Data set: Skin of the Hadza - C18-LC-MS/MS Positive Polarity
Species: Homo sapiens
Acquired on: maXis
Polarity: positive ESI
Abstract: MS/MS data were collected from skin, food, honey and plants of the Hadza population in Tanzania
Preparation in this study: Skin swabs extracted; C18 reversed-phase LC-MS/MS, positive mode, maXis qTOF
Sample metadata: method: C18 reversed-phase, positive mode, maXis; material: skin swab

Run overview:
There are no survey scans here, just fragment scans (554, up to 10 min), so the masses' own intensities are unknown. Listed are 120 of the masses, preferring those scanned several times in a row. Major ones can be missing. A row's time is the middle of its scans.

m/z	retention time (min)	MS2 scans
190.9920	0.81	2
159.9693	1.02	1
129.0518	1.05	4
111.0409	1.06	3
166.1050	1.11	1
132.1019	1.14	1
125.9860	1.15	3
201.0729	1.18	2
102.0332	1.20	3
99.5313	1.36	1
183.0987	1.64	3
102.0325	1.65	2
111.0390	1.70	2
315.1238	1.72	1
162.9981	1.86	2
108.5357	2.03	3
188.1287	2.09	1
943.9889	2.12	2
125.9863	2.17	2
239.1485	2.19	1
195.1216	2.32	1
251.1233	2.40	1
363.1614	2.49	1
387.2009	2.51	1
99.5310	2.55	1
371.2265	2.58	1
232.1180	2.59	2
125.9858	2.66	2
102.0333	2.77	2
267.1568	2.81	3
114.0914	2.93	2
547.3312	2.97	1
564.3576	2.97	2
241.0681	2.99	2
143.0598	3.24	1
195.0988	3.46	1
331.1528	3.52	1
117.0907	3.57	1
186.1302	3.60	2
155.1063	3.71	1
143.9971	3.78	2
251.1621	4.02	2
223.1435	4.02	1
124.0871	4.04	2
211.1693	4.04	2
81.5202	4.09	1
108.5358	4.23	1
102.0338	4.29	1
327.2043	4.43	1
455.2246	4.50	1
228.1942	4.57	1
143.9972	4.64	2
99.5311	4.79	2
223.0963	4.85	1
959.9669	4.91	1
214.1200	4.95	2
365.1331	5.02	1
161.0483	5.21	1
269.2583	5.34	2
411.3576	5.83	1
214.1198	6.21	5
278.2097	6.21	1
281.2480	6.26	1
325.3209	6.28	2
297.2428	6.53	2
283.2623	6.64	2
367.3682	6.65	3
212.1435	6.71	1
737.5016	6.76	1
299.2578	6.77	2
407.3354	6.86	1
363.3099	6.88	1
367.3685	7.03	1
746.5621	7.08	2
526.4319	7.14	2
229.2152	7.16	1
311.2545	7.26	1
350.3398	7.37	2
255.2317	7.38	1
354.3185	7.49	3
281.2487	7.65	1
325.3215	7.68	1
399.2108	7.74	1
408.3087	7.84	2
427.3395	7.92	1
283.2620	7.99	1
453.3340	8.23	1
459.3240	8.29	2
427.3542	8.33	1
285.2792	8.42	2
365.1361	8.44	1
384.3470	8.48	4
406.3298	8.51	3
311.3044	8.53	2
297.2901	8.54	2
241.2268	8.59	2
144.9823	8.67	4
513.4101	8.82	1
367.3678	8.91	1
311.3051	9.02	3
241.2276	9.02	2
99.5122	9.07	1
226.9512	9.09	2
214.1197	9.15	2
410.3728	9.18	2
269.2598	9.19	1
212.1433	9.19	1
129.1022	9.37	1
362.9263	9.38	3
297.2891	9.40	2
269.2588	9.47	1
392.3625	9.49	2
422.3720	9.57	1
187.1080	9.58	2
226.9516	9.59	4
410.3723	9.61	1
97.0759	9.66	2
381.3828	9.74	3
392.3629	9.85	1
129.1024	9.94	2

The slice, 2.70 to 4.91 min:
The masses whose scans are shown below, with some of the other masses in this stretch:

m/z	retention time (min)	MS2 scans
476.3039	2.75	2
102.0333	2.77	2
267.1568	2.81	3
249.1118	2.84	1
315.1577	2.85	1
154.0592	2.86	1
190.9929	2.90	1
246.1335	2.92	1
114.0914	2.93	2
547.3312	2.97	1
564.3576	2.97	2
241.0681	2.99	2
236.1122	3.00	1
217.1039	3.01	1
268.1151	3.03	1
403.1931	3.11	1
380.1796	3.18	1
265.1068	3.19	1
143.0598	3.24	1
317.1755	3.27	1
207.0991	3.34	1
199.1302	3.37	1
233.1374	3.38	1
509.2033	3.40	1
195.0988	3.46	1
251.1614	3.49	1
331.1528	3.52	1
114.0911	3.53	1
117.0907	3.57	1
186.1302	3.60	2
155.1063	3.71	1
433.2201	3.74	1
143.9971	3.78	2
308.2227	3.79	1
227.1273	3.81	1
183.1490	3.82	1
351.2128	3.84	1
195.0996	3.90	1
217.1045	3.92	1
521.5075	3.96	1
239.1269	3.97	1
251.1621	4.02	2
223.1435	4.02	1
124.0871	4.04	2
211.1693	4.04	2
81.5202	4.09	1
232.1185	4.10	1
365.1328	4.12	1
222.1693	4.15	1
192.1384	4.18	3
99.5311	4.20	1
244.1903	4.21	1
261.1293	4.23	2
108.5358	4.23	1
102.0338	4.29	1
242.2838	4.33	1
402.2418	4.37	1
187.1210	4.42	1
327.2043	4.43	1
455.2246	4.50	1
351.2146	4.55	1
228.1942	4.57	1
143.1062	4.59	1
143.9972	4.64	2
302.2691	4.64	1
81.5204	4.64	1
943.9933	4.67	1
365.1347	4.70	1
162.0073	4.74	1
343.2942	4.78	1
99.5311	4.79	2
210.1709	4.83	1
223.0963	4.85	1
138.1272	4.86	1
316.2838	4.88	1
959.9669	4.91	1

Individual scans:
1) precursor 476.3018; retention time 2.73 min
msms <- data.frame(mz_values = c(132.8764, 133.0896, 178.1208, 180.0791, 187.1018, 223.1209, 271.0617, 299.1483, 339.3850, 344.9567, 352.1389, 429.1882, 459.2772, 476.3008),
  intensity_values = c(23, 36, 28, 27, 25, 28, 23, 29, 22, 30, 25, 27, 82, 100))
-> Tentative composition C27H42NO6+. Much of the strong signal is not assigned to this ion.

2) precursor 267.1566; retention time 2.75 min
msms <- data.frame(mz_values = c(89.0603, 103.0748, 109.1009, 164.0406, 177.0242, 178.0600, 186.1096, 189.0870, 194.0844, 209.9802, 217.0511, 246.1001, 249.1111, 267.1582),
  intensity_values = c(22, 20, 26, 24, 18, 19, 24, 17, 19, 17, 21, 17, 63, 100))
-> Small ions: 89.0603 C4H9O2+. Commonly read as 89.0603 (polyethylene glycol unit), though other structures fit. Formula: undetermined. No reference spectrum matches.

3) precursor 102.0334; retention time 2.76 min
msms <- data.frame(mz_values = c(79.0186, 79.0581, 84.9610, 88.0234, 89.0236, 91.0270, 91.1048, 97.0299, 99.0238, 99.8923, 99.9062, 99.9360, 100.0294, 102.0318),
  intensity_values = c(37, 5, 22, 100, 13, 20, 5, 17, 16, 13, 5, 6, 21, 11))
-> Small ions: 89.0236 C3H5O3+. Formula: undetermined. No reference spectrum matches.

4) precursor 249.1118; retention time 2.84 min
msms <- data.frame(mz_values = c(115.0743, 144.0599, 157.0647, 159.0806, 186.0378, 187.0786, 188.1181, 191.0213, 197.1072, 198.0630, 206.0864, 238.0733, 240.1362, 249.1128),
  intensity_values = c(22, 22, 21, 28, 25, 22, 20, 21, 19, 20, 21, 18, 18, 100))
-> Tentative composition C14H17O4+. A better scan would help confirm this. Much of the strong signal is not assigned to this ion.

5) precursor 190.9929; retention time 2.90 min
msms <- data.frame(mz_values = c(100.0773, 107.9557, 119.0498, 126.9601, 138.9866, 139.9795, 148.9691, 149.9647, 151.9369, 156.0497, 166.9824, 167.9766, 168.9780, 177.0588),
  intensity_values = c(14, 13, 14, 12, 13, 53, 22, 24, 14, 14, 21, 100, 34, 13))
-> Formula: undetermined. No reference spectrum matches.

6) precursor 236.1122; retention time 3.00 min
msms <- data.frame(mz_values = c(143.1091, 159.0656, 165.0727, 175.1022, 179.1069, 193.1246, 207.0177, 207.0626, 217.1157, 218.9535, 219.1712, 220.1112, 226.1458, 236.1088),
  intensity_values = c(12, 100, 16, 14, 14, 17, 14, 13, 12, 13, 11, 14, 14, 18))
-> Tentative composition C9H18NO6+. A better scan would help confirm this. Much of the strong signal is not assigned to this ion.

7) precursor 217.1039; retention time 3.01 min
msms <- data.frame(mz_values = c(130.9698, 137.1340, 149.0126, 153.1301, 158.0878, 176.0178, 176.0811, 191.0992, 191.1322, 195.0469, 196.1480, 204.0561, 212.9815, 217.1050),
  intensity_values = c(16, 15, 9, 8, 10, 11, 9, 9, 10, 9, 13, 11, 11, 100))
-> Formula: undetermined. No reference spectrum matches.

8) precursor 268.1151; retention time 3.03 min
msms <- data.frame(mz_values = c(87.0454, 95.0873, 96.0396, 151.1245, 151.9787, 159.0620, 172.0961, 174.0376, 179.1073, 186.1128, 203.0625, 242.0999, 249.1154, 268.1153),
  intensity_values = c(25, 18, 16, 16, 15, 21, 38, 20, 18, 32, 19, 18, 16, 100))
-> Tentative composition C11H19NNaO5+. This ion alone may not settle the call.

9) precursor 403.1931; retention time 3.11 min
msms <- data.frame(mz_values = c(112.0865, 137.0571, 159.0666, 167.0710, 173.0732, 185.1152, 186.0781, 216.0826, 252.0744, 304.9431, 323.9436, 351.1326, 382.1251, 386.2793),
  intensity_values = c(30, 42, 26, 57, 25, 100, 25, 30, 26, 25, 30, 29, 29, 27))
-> Formula: undetermined. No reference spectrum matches.

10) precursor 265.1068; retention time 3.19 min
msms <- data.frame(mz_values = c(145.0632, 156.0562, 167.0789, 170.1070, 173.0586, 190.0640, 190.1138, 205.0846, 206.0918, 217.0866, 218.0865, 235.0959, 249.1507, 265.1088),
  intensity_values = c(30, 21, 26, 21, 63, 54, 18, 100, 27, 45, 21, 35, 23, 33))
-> Tentative composition C14H17O5+. The call may need more than this one scan. Much of the strong signal is not assigned to this ion.

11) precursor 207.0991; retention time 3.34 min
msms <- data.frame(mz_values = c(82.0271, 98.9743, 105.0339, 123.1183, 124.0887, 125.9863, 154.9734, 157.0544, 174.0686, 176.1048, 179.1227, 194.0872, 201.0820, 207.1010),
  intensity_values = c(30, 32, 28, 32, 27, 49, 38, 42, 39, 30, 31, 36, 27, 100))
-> Small ions: 123.1183 C9H15+. Formula: undetermined. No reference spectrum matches.

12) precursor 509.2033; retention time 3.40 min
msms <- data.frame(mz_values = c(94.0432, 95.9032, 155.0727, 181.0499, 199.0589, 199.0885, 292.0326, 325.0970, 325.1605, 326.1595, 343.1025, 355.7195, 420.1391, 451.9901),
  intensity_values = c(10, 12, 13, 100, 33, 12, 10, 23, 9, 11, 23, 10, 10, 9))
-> Tentative composition C25H33O11+.
Assigned peaks:
  m/z 343.1025 C15H19O9+
  m/z 325.1605 C24H21O+
  m/z 181.0499 C9H9O4+

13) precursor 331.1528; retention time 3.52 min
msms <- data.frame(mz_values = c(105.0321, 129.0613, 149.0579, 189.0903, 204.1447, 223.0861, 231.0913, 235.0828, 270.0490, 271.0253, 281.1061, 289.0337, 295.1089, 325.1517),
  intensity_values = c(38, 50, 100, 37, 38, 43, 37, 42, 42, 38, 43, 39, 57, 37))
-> Tentative composition C19H23O5+. The call may need more than this one scan. Much of the strong signal is not assigned to this ion.

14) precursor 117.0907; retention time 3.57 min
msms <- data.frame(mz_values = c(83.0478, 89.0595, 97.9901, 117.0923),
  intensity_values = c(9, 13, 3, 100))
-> C6H13O2+; most likely C6H12O2 as [M+H]+. No structure assigned.
Assigned peaks:
  m/z 117.0923 C6H13O2+ (precursor)
  m/z 89.0595 C4H9O2+ (C2H4 lost)
Possible structures for C6H12O2 [M+H]+ (probability):
  ethyl butanoate, CCCC(=O)OCC, p=15%
  Ethyl isobutyrate, CCOC(=O)C(C)C, p=13%
  Butyl acetate, CCCCOC(C)=O, p=9%
  none of these, p=63%

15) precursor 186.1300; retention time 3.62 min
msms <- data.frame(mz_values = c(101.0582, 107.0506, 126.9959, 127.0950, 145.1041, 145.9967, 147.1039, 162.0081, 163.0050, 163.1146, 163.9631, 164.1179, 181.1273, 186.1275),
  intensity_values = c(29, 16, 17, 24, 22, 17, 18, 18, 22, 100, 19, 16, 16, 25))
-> Formula: undetermined. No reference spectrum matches.

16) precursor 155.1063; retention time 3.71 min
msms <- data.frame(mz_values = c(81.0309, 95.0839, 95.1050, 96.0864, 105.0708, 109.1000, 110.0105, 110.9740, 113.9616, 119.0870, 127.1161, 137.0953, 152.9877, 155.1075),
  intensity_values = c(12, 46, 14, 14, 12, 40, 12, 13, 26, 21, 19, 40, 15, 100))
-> C9H15O2+; most likely C9H14O2 as [M+H]+. No structure assigned.

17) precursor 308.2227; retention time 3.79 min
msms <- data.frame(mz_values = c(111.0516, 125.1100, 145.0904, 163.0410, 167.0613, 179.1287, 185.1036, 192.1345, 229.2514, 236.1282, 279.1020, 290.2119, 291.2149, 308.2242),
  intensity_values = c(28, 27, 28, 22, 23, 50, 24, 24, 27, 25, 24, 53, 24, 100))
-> C18H30NO3+; most likely C18H29NO3 as [M+H]+. No structure assigned. Much of the strong signal is not assigned to this ion.

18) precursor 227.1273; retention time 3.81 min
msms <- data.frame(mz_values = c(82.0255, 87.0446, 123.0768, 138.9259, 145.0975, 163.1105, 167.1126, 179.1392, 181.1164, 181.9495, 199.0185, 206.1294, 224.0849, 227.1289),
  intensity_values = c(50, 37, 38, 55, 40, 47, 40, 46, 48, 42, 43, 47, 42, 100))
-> Tentative composition C12H19O4+. The call may need more than this one scan. Much of the strong signal is not assigned to this ion.

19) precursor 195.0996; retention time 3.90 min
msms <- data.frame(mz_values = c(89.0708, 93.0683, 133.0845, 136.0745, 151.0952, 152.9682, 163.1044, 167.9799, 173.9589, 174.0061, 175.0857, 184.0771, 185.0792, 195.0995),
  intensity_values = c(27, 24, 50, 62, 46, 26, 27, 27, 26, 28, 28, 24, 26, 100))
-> Small ions: 89.0708 C3H9N2O+. Formula: undetermined. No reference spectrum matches.

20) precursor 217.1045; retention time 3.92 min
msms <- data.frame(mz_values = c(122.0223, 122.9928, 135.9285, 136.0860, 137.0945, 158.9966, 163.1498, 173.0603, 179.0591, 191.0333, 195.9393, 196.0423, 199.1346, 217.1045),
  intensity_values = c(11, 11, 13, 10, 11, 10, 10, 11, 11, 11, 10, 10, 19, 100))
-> Formula: undetermined. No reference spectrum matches.

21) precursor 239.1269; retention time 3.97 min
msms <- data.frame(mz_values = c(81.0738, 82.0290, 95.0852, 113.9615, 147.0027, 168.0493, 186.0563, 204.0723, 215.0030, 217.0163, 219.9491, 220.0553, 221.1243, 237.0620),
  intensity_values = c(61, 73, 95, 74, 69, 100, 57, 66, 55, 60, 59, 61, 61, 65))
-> Formula: undetermined. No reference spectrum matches.

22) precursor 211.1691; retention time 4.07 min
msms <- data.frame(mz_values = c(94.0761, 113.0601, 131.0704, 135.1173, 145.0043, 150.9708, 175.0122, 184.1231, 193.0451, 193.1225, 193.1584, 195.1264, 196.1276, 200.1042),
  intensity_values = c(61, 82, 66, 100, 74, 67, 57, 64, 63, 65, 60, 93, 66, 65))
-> Neutral losses: H2O to 193.1584. Small ions: 135.1173 C10H15+. Formula: undetermined. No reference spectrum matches.

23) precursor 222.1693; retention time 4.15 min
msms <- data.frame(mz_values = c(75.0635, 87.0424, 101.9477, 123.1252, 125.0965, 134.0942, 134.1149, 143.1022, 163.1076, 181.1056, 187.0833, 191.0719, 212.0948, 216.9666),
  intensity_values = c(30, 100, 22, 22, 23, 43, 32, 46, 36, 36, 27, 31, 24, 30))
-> Small ions: 163.1076 C6H15N2O3+. Formula: undetermined. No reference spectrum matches.

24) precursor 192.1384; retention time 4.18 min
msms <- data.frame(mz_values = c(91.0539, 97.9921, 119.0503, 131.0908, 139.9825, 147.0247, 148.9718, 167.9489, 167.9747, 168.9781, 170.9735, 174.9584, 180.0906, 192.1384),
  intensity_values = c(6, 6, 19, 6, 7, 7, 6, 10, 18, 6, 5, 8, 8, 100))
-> Tentative composition C12H18NO+.

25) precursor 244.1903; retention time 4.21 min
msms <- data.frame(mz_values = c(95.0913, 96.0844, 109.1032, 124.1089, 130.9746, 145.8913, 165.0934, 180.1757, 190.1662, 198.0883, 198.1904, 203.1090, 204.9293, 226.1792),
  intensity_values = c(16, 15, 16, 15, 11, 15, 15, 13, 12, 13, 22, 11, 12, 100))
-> Tentative composition C13H26NO3+. Much of the strong signal is not assigned to this ion.

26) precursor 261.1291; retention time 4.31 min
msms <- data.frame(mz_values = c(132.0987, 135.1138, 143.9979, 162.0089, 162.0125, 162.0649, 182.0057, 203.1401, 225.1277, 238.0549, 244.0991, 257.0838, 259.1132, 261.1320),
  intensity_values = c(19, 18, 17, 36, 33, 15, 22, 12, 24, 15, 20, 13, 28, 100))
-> Tentative formulas, best first: C11H21N2O3S+, score 0.23. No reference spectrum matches.

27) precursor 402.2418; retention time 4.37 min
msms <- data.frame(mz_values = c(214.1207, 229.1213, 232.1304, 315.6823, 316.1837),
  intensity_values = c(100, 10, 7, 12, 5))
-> Tentative formulas, best first: C20H37NO5P+, score 0.16. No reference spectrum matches.

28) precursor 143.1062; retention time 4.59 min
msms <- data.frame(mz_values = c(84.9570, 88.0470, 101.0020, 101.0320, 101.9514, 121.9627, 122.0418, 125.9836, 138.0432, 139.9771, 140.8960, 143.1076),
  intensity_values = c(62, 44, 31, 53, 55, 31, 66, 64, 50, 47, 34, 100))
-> The ion is C8H15O2+. A better scan would help confirm this. Much of the strong signal is not assigned to this ion.

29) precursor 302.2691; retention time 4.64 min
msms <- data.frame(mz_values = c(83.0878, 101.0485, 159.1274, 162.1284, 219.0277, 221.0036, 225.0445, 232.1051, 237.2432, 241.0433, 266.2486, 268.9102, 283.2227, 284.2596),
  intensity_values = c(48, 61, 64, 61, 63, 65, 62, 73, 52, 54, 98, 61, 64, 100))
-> Tentative composition C17H36NO3+. Much of the strong signal is not assigned to this ion.

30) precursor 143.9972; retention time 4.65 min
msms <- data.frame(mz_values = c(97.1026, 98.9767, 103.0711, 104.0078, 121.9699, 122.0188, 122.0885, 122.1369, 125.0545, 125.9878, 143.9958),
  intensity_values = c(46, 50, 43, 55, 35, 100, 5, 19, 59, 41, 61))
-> Reads as inorganic or metal-containing ion. A better scan would help confirm this.

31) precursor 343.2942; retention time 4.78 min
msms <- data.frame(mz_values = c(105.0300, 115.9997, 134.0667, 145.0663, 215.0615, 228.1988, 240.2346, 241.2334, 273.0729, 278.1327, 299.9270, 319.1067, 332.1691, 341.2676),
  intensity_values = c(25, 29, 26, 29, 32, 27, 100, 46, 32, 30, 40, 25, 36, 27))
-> Tentative composition C19H39N2O3+. A better scan would help confirm this. Much of the strong signal is not assigned to this ion.

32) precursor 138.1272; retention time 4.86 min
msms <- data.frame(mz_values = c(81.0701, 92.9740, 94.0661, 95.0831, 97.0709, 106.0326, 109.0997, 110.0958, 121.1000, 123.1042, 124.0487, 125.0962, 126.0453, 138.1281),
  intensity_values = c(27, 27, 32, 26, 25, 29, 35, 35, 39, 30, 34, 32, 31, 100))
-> Neutral losses: NH3 to 121.1000, C2H4 to 110.0958. Small ions: 94.0661 C6H8N+, 81.0701 C6H9+. Formula: undetermined. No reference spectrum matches.

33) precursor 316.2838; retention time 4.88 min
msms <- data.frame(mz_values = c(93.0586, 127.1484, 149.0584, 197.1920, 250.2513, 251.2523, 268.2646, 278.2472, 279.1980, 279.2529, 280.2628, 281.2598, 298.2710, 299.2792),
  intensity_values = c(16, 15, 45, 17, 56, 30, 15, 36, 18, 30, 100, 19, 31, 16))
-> The ion is C18H38NO3+. A better scan would help confirm this.

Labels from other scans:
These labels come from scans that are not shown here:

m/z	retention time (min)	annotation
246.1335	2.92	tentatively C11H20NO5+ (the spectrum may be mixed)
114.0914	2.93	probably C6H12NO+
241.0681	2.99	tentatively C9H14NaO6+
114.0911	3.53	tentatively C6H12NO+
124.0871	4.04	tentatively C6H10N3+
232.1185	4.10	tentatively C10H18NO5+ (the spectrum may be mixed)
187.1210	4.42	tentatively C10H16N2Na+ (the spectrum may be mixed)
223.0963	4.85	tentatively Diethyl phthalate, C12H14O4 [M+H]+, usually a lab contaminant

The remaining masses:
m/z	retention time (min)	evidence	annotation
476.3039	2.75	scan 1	tentatively C27H42NO6+ (the spectrum may be mixed)
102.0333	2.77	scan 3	no label
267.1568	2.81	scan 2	no label
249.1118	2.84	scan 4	tentatively C14H17O4+ (the spectrum may be mixed)
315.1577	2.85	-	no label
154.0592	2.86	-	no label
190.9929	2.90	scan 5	no label
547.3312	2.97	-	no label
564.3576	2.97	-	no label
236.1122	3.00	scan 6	tentatively C9H18NO6+ (the spectrum may be mixed)
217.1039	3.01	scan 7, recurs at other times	no label (perhaps background, or a peak's tail)
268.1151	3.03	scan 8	tentatively C11H19NNaO5+
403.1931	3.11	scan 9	no label
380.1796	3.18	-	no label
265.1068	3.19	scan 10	tentatively C14H17O5+ (the spectrum may be mixed)
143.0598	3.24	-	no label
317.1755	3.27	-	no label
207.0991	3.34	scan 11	no label
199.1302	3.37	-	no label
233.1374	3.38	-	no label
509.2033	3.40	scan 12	tentatively C25H33O11+
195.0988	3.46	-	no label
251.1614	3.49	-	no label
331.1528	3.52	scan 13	tentatively C19H23O5+ (the spectrum may be mixed)
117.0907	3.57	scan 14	probably C6H12O2 [M+H]+
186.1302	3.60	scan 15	no label
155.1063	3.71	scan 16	probably C9H14O2 [M+H]+
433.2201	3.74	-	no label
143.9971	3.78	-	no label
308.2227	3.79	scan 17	probably C18H29NO3 [M+H]+ (the spectrum may be mixed)
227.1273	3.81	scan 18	tentatively C12H19O4+ (the spectrum may be mixed)
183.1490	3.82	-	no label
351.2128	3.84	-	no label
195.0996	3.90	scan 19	no label
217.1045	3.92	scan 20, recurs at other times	no label (perhaps background, or a peak's tail)
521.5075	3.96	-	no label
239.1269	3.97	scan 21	no label
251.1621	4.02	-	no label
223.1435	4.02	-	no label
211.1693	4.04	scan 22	no label
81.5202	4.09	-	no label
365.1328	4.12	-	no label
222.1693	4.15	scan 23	no label
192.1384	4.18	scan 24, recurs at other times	tentatively C12H18NO+ (perhaps background, or a peak's tail)
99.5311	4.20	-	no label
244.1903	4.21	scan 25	tentatively C13H26NO3+ (the spectrum may be mixed)
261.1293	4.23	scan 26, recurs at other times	no label (perhaps background, or a peak's tail)
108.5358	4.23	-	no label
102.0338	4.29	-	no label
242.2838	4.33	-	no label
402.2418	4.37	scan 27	no label
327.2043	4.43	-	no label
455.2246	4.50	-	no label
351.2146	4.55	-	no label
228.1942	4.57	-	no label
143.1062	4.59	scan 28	probably C8H15O2+ (the spectrum may be mixed)
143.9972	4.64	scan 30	probably an inorganic or metal-containing ion
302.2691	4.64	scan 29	tentatively C17H36NO3+ (the spectrum may be mixed)
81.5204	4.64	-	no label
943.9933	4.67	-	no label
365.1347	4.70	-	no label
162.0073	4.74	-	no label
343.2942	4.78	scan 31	tentatively C19H39N2O3+ (the spectrum may be mixed)
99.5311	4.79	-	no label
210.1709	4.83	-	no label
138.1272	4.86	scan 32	no label
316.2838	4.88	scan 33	probably C18H38NO3+
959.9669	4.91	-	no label